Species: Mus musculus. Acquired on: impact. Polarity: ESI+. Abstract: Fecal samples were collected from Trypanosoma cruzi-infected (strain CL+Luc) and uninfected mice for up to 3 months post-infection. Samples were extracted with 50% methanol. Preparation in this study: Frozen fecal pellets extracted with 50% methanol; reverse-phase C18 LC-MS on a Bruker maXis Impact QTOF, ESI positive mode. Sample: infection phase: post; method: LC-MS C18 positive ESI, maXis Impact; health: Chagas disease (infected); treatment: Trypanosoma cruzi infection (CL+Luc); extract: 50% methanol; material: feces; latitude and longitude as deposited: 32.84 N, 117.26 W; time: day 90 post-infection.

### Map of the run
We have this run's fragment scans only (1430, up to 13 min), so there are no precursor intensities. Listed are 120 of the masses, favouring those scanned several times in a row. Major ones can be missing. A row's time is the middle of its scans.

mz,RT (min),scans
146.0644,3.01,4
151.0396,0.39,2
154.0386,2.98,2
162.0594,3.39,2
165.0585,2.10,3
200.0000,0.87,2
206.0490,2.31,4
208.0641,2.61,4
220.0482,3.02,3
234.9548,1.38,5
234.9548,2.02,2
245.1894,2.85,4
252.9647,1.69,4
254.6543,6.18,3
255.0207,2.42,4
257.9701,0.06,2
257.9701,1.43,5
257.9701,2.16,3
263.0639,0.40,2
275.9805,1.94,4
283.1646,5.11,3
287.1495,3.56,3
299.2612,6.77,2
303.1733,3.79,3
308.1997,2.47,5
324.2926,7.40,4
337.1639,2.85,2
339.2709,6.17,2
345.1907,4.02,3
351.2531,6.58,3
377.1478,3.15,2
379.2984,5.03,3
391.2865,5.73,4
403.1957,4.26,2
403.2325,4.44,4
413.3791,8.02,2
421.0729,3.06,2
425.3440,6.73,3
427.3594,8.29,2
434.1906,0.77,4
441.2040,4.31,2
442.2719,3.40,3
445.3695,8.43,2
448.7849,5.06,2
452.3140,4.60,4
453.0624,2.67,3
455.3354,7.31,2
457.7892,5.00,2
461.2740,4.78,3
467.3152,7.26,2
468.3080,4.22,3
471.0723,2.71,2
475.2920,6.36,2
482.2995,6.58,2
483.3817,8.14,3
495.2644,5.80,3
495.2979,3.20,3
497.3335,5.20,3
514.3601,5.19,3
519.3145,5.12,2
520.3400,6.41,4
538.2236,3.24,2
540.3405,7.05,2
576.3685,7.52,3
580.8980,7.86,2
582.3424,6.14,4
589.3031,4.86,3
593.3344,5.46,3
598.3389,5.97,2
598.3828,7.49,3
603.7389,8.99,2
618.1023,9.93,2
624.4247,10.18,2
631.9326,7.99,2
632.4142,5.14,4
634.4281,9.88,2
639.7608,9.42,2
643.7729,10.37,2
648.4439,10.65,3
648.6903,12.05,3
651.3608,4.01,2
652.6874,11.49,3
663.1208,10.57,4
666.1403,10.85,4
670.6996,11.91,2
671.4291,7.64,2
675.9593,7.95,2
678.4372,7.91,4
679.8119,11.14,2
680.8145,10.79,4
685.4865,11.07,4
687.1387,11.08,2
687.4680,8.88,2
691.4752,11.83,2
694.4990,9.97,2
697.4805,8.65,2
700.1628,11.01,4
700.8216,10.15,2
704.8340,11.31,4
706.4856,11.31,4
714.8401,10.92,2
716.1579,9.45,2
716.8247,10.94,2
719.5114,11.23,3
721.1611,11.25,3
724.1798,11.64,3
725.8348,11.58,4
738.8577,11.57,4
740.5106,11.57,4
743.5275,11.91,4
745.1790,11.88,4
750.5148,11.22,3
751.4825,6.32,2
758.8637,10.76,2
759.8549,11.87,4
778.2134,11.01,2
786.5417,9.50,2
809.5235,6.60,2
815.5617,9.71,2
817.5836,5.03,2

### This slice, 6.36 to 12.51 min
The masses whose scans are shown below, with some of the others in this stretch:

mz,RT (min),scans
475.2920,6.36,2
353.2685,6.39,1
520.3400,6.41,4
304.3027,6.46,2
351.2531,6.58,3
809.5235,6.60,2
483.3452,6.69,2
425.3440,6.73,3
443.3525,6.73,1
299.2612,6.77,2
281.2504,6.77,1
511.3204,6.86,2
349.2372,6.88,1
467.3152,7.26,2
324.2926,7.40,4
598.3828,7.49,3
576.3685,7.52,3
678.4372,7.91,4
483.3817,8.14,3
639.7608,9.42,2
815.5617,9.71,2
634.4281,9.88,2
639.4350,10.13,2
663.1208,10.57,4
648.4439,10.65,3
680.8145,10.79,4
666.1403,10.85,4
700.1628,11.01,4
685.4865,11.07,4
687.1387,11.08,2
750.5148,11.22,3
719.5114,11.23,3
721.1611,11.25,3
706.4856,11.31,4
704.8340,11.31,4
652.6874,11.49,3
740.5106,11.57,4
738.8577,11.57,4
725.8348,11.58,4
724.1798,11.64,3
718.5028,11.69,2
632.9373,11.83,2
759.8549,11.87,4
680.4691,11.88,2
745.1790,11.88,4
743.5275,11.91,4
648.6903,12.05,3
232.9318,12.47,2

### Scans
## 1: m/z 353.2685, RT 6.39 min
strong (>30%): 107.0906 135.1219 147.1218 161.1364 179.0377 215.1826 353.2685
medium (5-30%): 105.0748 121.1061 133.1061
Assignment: Best ion formula, uncertain: C21H37O4+. A better scan would help confirm this. Some main peaks are unassigned, so the spectrum may be mixed.

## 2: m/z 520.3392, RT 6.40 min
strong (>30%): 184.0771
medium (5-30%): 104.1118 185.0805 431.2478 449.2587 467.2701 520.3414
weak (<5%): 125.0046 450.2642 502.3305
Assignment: Ion C26H51NO7P+, likely [M+H]+ of C26H50NO7P; structure open. Confidence 0.94. Likely class: Glycerophospholipids.

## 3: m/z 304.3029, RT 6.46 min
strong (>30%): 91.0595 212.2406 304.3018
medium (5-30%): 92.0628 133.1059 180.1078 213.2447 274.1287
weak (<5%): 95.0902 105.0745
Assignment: Ion formula C21H38N+; adduct and structure open. A better scan would help confirm this.

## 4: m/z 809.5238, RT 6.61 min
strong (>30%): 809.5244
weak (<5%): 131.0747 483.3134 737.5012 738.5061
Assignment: Ion C39H78NaO15+, likely [M+Na]+ of C39H78O15; structure open. Another ion of the same compound would help confirm this. Confidence 0.70.

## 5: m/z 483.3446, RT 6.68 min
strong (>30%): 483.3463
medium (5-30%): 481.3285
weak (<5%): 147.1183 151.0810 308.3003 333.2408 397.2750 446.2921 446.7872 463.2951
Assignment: Candidate ion formulas, none certain: C26H47N2O6+, score 0.34.

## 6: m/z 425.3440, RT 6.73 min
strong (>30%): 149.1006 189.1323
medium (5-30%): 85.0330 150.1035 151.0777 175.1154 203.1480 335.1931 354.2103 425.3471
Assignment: Best ion formula, uncertain: C29H45O2+. Some main peaks are unassigned, so the spectrum may be mixed.

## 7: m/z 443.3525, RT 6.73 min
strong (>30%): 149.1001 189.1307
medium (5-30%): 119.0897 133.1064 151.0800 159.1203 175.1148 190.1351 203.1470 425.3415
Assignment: Losses from the precursor: H2O to 425.3415. Ion formula C29H47O3+; adduct and structure open. A better scan would help confirm this. Some main peaks are unassigned, so the spectrum may be mixed.

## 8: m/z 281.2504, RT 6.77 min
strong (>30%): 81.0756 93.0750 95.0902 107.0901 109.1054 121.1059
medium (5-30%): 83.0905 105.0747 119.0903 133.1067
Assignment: Best ion formula, uncertain: C18H33O2+. A better scan would help confirm this. Some main peaks are unassigned, so the spectrum may be mixed.

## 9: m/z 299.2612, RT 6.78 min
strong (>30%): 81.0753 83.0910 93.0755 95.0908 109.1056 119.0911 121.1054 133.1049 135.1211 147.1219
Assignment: Best ion formula, uncertain: C18H35O3+. A better scan would help confirm this. Some main peaks are unassigned, so the spectrum may be mixed.

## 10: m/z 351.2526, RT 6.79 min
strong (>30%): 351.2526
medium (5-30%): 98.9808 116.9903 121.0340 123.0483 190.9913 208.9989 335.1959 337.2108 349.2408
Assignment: Best ion formula, uncertain: C19H36NaO4+.

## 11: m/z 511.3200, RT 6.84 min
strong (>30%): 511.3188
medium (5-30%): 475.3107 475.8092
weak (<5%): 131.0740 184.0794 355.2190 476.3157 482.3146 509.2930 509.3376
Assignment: Ion formula C26H49NaO6P+; adduct and structure open. Another ion of the same compound would help confirm this.

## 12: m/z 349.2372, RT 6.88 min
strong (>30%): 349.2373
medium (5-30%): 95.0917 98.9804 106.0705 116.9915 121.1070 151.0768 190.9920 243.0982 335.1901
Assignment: Best ion formula, uncertain: C21H33O4+. A better scan would help confirm this.

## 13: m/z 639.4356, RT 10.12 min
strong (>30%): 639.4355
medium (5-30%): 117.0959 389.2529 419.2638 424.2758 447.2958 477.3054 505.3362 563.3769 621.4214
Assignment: Losses from the precursor: H2O to 621.4214. Candidate ion formulas, none certain: C33H59N4O8+, score 0.22.

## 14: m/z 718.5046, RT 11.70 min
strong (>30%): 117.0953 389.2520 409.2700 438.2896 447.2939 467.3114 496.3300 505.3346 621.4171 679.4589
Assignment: Candidate ion formulas, none certain: C38H73NO9P+, score 0.28.

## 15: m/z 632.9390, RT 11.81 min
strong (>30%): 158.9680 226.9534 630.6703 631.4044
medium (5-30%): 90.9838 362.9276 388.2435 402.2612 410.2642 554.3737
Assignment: Likely inorganic or metal-containing ion. A better scan would help confirm this. Confidence 0.73.

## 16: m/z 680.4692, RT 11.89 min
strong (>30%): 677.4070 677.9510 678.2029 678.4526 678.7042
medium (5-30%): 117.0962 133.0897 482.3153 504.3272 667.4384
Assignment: Unassigned.

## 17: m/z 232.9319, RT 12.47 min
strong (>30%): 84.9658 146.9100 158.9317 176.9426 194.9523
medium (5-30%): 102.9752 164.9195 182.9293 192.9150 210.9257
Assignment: Likely inorganic or metal-containing ion. Confidence 0.80.

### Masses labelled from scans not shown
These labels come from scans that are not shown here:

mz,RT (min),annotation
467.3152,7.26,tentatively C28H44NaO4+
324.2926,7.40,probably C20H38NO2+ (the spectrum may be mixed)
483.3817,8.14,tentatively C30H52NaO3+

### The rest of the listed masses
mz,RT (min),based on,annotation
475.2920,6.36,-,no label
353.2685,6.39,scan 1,tentatively C21H37O4+ (the spectrum may be mixed)
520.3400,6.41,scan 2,probably C26H50NO7P [M+H]+
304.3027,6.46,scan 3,probably C21H38N+
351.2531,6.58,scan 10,tentatively C19H36NaO4+
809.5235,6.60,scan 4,probably C39H78O15 [M+Na]+
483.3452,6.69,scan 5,no label
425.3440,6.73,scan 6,tentatively C29H45O2+ (the spectrum may be mixed)
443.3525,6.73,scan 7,probably C29H47O3+ (the spectrum may be mixed)
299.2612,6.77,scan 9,tentatively C18H35O3+ (the spectrum may be mixed)
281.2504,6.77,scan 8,tentatively C18H33O2+ (the spectrum may be mixed)
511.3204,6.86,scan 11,probably C26H49NaO6P+
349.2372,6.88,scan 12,tentatively C21H33O4+
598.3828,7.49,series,"likely a PEG-type polymer or detergent, one of a series with steps of C2H4O"
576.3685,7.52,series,"likely a PEG-type polymer or detergent, one of a series with steps of C2H4O"
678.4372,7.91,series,"likely a PEG-type polymer or detergent, one of a series with steps of C2H4O"
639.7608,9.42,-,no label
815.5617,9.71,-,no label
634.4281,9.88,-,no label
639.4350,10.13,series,"likely a PEG-type polymer or detergent, one of a series with steps of C2H4O"
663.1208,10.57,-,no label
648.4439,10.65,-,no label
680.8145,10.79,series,"likely a PEG-type polymer or detergent, one of a series with steps of C2H4O"
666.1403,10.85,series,"likely a PEG-type polymer or detergent, one of a series with steps of C2H4O"
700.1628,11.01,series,"likely a PEG-type polymer or detergent, one of a series with steps of C2H4O"
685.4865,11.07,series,"likely a PEG-type polymer or detergent, one of a series with steps of C2H4O"
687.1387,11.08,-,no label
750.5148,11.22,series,"likely a PEG-type polymer or detergent, one of a series with steps of C2H4O"
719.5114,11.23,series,"likely a PEG-type polymer or detergent, one of a series with steps of C2H4O"
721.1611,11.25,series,"likely a PEG-type polymer or detergent, one of a series with steps of C2H4O"
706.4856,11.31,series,"likely a PEG-type polymer or detergent, one of a series with steps of C2H4O"
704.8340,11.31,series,"likely a PEG-type polymer or detergent, one of a series with steps of C2H4O"
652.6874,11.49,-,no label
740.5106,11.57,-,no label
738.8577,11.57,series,"likely a PEG-type polymer or detergent, one of a series with steps of C2H4O"
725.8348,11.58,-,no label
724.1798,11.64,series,"likely a PEG-type polymer or detergent, one of a series with steps of C2H4O"
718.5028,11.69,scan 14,no label
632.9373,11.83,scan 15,probably an inorganic or metal-containing ion
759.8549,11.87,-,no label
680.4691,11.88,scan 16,no label
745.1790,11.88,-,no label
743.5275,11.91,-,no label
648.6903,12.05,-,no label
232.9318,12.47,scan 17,probably an inorganic or metal-containing ion